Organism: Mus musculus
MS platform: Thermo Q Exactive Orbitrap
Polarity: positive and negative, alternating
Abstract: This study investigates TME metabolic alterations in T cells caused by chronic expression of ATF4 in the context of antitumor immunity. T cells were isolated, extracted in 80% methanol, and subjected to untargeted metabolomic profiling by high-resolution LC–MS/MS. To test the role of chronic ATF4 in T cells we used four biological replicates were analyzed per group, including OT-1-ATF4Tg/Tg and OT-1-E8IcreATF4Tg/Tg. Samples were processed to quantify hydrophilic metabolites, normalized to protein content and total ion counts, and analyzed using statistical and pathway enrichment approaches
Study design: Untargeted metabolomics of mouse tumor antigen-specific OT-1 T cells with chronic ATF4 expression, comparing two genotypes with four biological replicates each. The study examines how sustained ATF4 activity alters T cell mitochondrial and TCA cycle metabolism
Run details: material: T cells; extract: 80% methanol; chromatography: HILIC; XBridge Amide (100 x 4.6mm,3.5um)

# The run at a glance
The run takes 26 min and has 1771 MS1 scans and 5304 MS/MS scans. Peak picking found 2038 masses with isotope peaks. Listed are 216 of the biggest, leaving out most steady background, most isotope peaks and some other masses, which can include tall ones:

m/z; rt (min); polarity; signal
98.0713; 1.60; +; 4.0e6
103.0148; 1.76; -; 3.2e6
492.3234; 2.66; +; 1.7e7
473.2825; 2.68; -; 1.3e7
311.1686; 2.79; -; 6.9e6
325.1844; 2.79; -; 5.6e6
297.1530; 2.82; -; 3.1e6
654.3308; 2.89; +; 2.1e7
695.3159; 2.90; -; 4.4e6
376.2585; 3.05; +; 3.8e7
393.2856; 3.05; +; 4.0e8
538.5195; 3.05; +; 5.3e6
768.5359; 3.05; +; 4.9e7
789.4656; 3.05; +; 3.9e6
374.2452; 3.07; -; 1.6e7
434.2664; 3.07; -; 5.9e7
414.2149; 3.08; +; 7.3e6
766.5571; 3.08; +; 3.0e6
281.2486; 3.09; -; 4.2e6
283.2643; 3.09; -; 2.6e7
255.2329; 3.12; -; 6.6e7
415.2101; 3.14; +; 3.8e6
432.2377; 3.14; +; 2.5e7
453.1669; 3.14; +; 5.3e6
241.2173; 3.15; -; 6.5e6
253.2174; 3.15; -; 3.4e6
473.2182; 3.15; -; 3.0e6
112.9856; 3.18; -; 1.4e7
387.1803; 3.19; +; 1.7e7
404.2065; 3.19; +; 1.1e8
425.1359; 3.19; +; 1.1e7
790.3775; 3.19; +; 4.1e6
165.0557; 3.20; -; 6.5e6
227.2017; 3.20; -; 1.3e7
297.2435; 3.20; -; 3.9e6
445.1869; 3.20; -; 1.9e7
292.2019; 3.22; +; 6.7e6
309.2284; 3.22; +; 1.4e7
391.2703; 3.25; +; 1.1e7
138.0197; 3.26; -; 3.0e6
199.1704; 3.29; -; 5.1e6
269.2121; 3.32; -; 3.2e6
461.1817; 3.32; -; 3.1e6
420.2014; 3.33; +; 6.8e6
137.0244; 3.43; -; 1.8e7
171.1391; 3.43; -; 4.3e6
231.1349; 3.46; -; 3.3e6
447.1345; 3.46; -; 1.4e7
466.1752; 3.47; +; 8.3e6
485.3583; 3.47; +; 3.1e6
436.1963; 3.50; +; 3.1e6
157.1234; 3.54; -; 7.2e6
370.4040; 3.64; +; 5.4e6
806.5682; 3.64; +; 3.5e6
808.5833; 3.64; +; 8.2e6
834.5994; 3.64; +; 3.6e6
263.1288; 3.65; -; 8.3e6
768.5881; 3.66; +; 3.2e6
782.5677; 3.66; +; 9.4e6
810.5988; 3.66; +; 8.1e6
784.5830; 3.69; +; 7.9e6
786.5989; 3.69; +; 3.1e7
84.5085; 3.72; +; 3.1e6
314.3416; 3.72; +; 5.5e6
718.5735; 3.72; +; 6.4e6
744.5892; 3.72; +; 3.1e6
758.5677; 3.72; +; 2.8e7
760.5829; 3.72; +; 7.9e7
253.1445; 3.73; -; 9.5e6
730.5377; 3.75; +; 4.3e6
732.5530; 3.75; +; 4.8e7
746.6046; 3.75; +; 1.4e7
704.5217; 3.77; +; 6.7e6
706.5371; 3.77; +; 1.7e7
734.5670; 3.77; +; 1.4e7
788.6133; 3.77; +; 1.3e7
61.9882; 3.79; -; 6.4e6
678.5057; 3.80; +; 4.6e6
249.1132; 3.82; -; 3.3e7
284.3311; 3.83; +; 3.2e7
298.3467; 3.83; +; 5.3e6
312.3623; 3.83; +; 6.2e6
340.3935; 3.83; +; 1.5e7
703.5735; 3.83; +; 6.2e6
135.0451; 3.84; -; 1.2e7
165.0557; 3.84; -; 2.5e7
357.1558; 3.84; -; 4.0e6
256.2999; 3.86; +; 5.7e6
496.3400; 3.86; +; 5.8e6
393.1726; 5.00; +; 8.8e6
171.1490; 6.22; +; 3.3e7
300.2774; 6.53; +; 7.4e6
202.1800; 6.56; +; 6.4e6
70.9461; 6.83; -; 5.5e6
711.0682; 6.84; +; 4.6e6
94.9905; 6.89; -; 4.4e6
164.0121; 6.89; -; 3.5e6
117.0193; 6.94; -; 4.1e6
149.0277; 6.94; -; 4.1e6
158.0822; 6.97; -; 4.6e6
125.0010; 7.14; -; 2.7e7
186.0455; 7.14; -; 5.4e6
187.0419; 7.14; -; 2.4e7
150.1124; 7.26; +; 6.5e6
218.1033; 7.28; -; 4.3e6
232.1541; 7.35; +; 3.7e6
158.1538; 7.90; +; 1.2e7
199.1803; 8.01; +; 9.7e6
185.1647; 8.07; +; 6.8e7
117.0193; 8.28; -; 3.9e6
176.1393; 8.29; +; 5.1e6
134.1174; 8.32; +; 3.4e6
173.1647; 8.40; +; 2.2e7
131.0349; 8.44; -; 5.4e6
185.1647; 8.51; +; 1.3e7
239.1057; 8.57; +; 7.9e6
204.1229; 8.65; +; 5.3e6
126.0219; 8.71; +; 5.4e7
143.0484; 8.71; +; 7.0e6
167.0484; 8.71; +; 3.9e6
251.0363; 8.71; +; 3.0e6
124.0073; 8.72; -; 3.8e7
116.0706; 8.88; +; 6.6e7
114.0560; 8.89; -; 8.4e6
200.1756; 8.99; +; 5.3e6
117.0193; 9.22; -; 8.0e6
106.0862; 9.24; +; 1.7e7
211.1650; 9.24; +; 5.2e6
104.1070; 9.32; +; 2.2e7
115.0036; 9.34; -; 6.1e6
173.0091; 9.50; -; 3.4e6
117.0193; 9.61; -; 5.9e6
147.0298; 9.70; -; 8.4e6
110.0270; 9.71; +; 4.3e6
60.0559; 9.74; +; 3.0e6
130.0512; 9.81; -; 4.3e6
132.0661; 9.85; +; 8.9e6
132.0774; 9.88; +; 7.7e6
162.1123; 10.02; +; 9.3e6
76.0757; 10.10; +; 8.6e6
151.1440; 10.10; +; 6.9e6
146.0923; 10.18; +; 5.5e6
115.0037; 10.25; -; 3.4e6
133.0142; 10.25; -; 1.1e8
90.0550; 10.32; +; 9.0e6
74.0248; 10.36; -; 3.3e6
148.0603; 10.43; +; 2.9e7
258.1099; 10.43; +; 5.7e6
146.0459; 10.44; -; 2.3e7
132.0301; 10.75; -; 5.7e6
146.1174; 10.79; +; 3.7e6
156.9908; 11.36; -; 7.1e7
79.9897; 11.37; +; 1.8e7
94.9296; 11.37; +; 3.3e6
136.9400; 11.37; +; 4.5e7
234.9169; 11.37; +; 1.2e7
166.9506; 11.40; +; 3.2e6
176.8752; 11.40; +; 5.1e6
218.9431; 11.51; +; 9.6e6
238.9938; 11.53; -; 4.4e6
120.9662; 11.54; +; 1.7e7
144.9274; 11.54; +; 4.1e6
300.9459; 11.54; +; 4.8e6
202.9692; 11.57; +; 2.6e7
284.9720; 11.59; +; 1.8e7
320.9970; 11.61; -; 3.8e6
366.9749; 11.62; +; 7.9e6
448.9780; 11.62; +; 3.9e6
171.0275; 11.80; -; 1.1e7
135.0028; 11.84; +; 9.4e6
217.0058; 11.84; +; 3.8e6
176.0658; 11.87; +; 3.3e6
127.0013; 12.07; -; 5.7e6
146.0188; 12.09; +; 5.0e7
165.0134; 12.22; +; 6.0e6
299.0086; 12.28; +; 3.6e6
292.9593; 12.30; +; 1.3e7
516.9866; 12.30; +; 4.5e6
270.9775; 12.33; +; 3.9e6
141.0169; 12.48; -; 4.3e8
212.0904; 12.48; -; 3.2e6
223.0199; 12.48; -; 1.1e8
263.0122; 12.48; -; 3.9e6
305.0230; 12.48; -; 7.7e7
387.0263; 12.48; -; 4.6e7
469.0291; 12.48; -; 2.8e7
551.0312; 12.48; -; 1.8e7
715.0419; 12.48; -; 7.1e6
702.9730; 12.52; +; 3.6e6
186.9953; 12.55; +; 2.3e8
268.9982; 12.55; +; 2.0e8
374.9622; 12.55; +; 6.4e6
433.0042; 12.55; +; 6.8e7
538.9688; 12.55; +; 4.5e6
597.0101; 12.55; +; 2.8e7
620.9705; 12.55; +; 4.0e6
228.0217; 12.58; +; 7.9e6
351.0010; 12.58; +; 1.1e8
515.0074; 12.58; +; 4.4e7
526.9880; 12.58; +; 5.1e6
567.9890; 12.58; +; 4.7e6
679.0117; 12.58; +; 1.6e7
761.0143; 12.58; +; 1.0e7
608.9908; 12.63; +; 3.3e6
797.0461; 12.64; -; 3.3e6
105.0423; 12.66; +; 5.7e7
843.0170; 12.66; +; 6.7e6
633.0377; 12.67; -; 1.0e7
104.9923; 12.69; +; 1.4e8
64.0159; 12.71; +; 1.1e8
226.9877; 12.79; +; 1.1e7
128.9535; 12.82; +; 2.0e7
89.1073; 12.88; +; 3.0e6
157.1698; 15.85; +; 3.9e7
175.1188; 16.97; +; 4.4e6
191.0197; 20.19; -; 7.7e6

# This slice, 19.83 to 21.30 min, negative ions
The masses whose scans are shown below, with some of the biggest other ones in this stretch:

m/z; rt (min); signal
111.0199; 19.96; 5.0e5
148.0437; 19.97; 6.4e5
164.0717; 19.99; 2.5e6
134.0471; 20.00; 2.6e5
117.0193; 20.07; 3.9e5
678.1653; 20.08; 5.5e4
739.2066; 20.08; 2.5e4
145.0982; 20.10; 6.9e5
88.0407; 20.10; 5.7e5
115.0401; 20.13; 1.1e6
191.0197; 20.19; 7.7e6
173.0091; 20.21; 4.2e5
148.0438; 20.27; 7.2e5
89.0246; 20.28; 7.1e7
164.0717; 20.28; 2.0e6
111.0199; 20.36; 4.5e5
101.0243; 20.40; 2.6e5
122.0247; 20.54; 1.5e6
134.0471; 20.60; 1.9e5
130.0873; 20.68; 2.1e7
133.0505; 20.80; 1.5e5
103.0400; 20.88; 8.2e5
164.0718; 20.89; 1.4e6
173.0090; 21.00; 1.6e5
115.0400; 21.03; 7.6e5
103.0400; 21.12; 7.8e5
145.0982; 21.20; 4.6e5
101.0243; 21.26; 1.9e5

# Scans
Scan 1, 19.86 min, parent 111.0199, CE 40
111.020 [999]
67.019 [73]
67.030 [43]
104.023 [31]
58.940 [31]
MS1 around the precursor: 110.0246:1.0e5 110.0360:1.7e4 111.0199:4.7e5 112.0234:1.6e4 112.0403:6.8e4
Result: The ion is C4H3N2O2-.

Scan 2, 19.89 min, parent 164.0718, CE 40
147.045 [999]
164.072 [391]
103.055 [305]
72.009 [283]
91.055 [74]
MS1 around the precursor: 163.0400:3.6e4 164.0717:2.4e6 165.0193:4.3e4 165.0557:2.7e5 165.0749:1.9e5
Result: Likely Phenylalanine, NC(Cc1ccccc1)C(=O)O (C9H11NO2, [M-H]-).
Possible structures for C9H11NO2 [M-H]- (probability):
Phenylalanine, NC(Cc1ccccc1)C(=O)O 0.74
other 0.26
Fragment ions:
m/z 72.009 C2H2NO2- (C7H8 lost)
m/z 91.055 C7H7- (*Cc1ccccc1)
m/z 103.055 C8H7- (CH3NO2 lost)
m/z 147.045 C9H7O2- (NH3 lost)
m/z 164.072 C9H10NO2- precursor

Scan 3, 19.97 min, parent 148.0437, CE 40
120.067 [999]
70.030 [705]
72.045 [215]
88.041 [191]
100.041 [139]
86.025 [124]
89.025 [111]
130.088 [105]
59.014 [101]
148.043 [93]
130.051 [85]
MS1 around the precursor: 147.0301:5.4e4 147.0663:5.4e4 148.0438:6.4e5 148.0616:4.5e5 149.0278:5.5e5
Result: The ion is C5H10NO2S-.
Fragment ions:
m/z 59.014 C2H3O2- (C3H7NS lost)
m/z 70.030 C3H4NO- (C2H6OS lost)
m/z 72.045 C3H6NO- (C2H4OS lost)
m/z 86.025 C3H4NO2- (C2H6S lost)
m/z 88.041 C3H6NO2- (C2H4S lost)
m/z 100.041 C4H6NO2- (CH4S lost)
m/z 148.043 C5H10NO2S- precursor

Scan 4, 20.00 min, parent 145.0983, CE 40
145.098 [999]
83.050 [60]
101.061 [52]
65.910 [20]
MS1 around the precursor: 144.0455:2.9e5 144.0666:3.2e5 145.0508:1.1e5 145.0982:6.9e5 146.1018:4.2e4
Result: C6H13N2O2-; most likely C6H14N2O2 as [M-H]-. No structure assigned.
Possible structures for C6H14N2O2 [M-H]- (probability):
2-(hydrazinylmethyl)pentanoic acid, CCCC(CNN)C(=O)O 0.13
2-(hydrazinylmethyl)-3-methylbutanoic acid, CC(C)C(CNN)C(=O)O 0.04
other 0.83
Fragment ions:
m/z 83.050 C5H7O- (CH6N2O lost)
m/z 101.061 C5H9O2- (CH4N2 lost)
m/z 145.098 C6H13N2O2- precursor

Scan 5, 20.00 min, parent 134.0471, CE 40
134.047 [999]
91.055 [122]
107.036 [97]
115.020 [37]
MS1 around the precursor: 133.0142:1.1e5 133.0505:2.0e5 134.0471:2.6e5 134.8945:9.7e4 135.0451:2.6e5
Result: The ion is C5H4N5-.

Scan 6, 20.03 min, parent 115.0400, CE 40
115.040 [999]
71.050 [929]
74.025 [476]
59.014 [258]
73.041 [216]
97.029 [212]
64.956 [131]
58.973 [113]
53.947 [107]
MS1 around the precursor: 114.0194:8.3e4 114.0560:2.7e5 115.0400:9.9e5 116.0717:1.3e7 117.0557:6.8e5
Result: C5H7O3-; most likely C5H8O3 as [M-H]-. No structure assigned. This scan alone may not settle the call.
Possible structures for C5H8O3 [M-H]- (probability):
5-oxopentanoate, O=CCCCC(=O)O 0.25
3-hydroxypent-3-enoic acid, CC=C(O)CC(=O)O 0.08
4-hydroxypent-2-enoic acid, CC(O)C=CC(=O)O 0.03
other 0.64
Fragment ions:
m/z 59.014 C2H3O2- (C3H4O lost)
m/z 71.050 C4H7O- (CO2 lost)
m/z 97.029 C5H5O2- (H2O lost)
m/z 115.040 C5H7O3- precursor

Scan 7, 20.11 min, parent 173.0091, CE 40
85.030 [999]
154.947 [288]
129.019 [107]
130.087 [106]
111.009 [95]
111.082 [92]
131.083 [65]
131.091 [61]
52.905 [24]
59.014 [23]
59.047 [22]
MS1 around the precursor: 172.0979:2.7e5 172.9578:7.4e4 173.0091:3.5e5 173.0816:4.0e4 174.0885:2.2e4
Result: The ion is C6H5O6-.
Fragment ions:
m/z 85.030 C4H5O2- (C2O4 lost)
m/z 111.009 C5H3O3- (CH2O3 lost)
m/z 129.019 C5H5O4- (CO2 lost)

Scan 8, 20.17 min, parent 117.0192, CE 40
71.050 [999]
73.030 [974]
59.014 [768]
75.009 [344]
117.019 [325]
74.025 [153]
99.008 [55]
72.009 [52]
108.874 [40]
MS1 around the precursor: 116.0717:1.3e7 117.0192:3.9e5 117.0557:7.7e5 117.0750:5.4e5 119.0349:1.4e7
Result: The ion is C4H5O4-. The spectrum may be mixed.
Fragment ions:
m/z 59.014 C2H3O2- (C2H2O2 lost)
m/z 73.030 C3H5O2- (CO2 lost)
m/z 75.009 C2H3O3- (C2H2O lost)
m/z 99.008 C4H3O3- (H2O lost)
m/z 117.019 C4H5O4- precursor

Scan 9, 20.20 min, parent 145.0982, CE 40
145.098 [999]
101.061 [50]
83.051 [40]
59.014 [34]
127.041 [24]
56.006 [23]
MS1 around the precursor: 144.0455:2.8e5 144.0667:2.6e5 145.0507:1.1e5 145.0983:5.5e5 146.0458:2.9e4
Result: C6H13N2O2-; most likely C6H14N2O2 as [M-H]-. No structure assigned.
Fragment ions:
m/z 59.014 C2H3O2- (C4H10N2 lost)
m/z 83.051 C5H7O- (CH6N2O lost)
m/z 101.061 C5H9O2- (CH4N2 lost)
m/z 145.098 C6H13N2O2- precursor

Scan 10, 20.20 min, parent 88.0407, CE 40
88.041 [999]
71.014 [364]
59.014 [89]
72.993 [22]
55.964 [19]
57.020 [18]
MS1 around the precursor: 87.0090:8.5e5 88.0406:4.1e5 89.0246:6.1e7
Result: C3H6NO2-; most likely C3H7NO2 as [M-H]-. No structure assigned.
Possible structures for C3H7NO2 [M-H]- (probability):
Alanine, CC(N)C(=O)O 0.27
beta-Alanine, NCCC(=O)O 0.07
other 0.66
Fragment ions:
m/z 59.014 C2H3O2- (CH3N lost)
m/z 71.014 C3H3O2- (NH3 lost)
m/z 88.041 C3H6NO2- precursor

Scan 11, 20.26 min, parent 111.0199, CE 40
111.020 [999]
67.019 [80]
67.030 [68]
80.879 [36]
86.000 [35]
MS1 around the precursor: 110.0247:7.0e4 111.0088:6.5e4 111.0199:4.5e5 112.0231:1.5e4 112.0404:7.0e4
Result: The ion is C4H3N2O2-.

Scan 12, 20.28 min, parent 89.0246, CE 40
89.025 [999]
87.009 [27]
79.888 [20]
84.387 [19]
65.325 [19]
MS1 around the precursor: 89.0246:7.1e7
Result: The ion is C3H5O3-. Possibly formed in the source.

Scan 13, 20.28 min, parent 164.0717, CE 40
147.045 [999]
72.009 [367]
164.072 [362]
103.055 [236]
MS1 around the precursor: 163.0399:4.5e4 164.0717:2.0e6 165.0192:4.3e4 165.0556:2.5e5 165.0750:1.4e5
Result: Likely Phenylalanine, NC(Cc1ccccc1)C(=O)O (C9H11NO2, [M-H]-). Class: Carboxylic acids and derivatives.
Possible structures for C9H11NO2 [M-H]- (probability):
Phenylalanine, NC(Cc1ccccc1)C(=O)O 0.75
other 0.25
Fragment ions:
m/z 72.009 C2H2NO2- (C7H8 lost)
m/z 103.055 C8H7- (CH3NO2 lost)
m/z 147.045 C9H7O2- (NH3 lost)
m/z 164.072 C9H10NO2- precursor

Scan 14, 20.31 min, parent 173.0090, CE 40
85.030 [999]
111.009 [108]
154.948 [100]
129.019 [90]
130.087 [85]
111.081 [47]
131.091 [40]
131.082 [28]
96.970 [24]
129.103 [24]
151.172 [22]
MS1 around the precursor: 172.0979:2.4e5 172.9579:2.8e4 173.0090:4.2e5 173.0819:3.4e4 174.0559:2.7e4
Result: Likely Aconitic acid, O=C(O)C=C(CC(=O)O)C(=O)O (C6H6O6, [M-H]-). This scan alone may not settle the call.
Possible structures for C6H6O6 [M-H]- (probability):
Aconitic acid, O=C(O)C=C(CC(=O)O)C(=O)O 0.74
other 0.26
Fragment ions:
m/z 85.030 C4H5O2- (C2O4 lost)
m/z 111.009 C5H3O3- (CH2O3 lost)
m/z 129.019 C5H5O4- (CO2 lost)

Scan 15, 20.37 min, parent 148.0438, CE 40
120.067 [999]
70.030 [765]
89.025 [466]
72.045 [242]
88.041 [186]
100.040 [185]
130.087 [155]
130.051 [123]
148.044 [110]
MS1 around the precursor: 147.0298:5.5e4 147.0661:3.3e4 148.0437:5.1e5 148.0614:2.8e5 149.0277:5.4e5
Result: The ion is C5H10NO2S-. Much of the strong signal is not assigned to this ion.

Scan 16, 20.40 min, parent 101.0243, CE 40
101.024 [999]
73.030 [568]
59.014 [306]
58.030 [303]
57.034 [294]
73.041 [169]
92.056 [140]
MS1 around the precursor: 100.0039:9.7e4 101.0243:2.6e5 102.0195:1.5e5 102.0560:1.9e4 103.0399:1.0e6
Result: C4H5O3-; most likely C4H6O3 as [M-H]-. No structure assigned.
Possible structures for C4H6O3 [M-H]- (probability):
2-Oxobutyric acid, CCC(=O)C(=O)O 0.36
Methylmalonic acid semialdehyde, CC(C=O)C(=O)O 0.06
Methyl pyruvate, COC(=O)C(C)=O 0.05
3-hydroxybut-2-enoic acid, CC(O)=CC(=O)O 0.04
1-hydroxybutane-2,3-dione, CC(=O)C(=O)CO (in silico) 0.03
other 0.46
Fragment ions:
m/z 57.034 C3H5O- (CO2 lost)
m/z 59.014 C2H3O2- (C2H2O lost)
m/z 73.030 C3H5O2- (CO lost)
m/z 101.024 C4H5O3- precursor

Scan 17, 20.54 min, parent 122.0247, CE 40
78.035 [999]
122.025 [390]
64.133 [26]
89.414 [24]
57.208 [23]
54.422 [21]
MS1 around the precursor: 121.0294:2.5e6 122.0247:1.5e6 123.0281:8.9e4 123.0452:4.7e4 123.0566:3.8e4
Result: C6H4NO2-; most likely C6H5NO2 as [M-H]-. No structure assigned. This scan alone may not settle the call.
Possible structures for C6H5NO2 [M-H]- (probability):
nicotinic acid, O=C(O)c1cccnc1 0.32
Isonicotinic acid, O=C(O)c1ccncc1 0.04
other 0.64
Fragment ions:
m/z 78.035 C5H4N- (CO2 lost)
m/z 122.025 C6H4NO2- precursor

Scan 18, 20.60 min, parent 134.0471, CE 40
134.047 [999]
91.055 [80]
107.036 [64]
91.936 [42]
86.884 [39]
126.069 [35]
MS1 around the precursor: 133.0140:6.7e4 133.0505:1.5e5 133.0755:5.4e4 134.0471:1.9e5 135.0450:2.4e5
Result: Ion formula probably C5H4N5-.

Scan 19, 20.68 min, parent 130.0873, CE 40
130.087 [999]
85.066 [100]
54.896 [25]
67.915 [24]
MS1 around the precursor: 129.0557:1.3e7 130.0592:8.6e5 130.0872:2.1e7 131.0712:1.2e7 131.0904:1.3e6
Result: The ion is C6H12NO2-.
Fragment ions:
m/z 85.066 C5H9O- (CH3NO lost)
m/z 130.087 C6H12NO2- precursor

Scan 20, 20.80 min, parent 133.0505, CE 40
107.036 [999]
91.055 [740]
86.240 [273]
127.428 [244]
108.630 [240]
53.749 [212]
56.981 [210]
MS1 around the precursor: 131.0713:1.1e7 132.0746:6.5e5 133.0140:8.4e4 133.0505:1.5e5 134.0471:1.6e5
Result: Ion formula probably C5H9O4-. Much of the strong signal is not assigned to this ion. The spectrum may be mixed.

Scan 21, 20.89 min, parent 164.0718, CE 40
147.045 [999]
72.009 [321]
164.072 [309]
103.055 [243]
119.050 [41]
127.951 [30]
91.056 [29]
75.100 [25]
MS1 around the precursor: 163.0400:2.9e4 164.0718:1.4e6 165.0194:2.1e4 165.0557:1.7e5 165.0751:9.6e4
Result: Likely Phenylalanine, NC(Cc1ccccc1)C(=O)O (C9H11NO2, [M-H]-).
Possible structures for C9H11NO2 [M-H]- (probability):
Phenylalanine, NC(Cc1ccccc1)C(=O)O 0.74
other 0.26
Fragment ions:
m/z 72.009 C2H2NO2- (C7H8 lost)
m/z 103.055 C8H7- (CH3NO2 lost)
m/z 119.050 C8H7O- (CH3NO lost)
m/z 147.045 C9H7O2- (NH3 lost)
m/z 164.072 C9H10NO2- precursor

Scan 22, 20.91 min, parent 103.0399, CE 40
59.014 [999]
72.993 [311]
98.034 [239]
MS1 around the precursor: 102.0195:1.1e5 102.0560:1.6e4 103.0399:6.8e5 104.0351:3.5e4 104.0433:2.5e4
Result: The ion is C4H7O3-.
Fragment ions:
m/z 59.014 C2H3O2- (C2H4O lost)
m/z 72.993 C2HO3- (C2H6 lost)

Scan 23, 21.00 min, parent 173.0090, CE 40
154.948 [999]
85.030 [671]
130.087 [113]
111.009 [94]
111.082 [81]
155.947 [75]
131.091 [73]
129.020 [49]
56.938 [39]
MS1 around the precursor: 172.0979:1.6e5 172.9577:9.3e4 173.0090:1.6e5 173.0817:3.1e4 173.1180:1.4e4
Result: Tentatively Aconitic acid, O=C(O)C=C(CC(=O)O)C(=O)O (C6H6O6, [M-H]-). Much of the strong signal is not assigned to this ion. The spectrum may be mixed.

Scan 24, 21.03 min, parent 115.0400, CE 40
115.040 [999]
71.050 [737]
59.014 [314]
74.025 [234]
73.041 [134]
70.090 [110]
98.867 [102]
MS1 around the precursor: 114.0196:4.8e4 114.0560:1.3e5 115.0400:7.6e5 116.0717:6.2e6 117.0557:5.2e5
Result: Tentatively 5-oxopentanoate, O=CCCCC(=O)O (C5H8O3, [M-H]-). Class: Fatty Acyls. This scan alone may not settle the call.
Possible structures for C5H8O3 [M-H]- (probability):
5-oxopentanoate, O=CCCCC(=O)O 0.68
Levulinic acid, CC(=O)CCC(=O)O 0.03
other 0.29
Fragment ions:
m/z 59.014 C2H3O2- (C3H4O lost)
m/z 71.050 C4H7O- (CO2 lost)
m/z 115.040 C5H7O3- precursor

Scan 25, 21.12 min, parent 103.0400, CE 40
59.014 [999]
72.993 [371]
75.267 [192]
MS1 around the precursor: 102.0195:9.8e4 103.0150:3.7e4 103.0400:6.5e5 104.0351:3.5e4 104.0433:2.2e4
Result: The ion is C4H7O3-. This scan alone may not settle the call.
Fragment ions:
m/z 59.014 C2H3O2- (C2H4O lost)
m/z 72.993 C2HO3- (C2H6 lost)

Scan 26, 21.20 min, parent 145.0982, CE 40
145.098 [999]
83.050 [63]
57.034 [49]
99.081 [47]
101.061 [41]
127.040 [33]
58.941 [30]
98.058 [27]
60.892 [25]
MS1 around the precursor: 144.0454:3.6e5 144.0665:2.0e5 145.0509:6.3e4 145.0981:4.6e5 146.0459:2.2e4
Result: The ion is C6H13N2O2-. This scan alone may not settle the call.

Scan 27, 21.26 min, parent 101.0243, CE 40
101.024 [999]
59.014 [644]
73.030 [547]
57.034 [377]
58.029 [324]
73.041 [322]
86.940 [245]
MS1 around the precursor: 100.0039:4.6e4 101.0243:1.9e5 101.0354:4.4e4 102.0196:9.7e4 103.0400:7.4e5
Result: C4H5O3-; most likely C4H6O3 as [M-H]-. No structure assigned.
Possible structures for C4H6O3 [M-H]- (probability):
2-Oxobutyric acid, CCC(=O)C(=O)O 0.36
Methylmalonic acid semialdehyde, CC(C=O)C(=O)O 0.06
Methyl pyruvate, COC(=O)C(C)=O 0.05
3-hydroxybut-2-enoic acid, CC(O)=CC(=O)O 0.04
1-hydroxybutane-2,3-dione, CC(=O)C(=O)CO (in silico) 0.03
other 0.46
Fragment ions:
m/z 57.034 C3H5O- (CO2 lost)
m/z 59.014 C2H3O2- (C2H2O lost)
m/z 73.030 C3H5O2- (CO lost)
m/z 101.024 C4H5O3- precursor

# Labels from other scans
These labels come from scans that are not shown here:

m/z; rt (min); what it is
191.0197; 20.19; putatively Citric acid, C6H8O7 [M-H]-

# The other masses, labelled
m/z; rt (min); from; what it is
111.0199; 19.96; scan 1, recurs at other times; probably C4H3N2O2- (perhaps background, or a peak's tail)
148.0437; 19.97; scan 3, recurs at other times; C5H10NO2S- (perhaps background, or a peak's tail)
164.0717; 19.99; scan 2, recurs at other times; likely Phenylalanine, C9H11NO2 [M-H]- (perhaps background, or a peak's tail)
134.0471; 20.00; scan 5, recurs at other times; probably C5H4N5- (perhaps background, or a peak's tail)
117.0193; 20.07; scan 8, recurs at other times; C4H5O4- (the spectrum may be mixed) (perhaps background, or a peak's tail)
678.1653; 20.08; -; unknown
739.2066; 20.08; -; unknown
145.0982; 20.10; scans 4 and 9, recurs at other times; probably C6H14N2O2 [M-H]- (perhaps background, or a peak's tail)
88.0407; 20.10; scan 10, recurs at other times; probably C3H7NO2 [M-H]- (perhaps background, or a peak's tail)
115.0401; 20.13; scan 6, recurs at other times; probably C5H8O3 [M-H]- (perhaps background, or a peak's tail)
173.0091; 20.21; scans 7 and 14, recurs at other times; likely Aconitic acid, C6H6O6 [M-H]- (perhaps background, or a peak's tail)
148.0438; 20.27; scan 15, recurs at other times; probably C5H10NO2S- (the spectrum may be mixed) (perhaps background, or a peak's tail)
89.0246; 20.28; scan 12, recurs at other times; probably C3H5O3- (perhaps background, or a peak's tail)
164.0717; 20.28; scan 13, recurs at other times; likely Phenylalanine, C9H11NO2 [M-H]- (perhaps background, or a peak's tail)
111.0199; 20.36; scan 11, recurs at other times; probably C4H3N2O2- (perhaps background, or a peak's tail)
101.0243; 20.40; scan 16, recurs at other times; probably C4H6O3 [M-H]- (perhaps background, or a peak's tail)
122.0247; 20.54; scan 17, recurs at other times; probably C6H5NO2 [M-H]- (perhaps background, or a peak's tail)
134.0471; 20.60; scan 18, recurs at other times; tentatively C5H4N5- (perhaps background, or a peak's tail)
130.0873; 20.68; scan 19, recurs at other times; C6H12NO2- (perhaps background, or a peak's tail)
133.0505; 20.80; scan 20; tentatively C5H9O4- (the spectrum may be mixed)
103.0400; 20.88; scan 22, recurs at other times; C4H7O3- (perhaps background, or a peak's tail)
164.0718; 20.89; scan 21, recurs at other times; likely Phenylalanine, C9H11NO2 [M-H]- (perhaps background, or a peak's tail)
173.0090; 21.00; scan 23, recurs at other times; tentatively Aconitic acid, C6H6O6 [M-H]- (the spectrum may be mixed) (perhaps background, or a peak's tail)
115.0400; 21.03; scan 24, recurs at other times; tentatively 5-oxopentanoate, C5H8O3 [M-H]- (perhaps background, or a peak's tail)
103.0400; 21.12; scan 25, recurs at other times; probably C4H7O3- (perhaps background, or a peak's tail)
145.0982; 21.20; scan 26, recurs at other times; probably C6H13N2O2- (perhaps background, or a peak's tail)
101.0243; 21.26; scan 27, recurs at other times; probably C4H6O3 [M-H]- (perhaps background, or a peak's tail)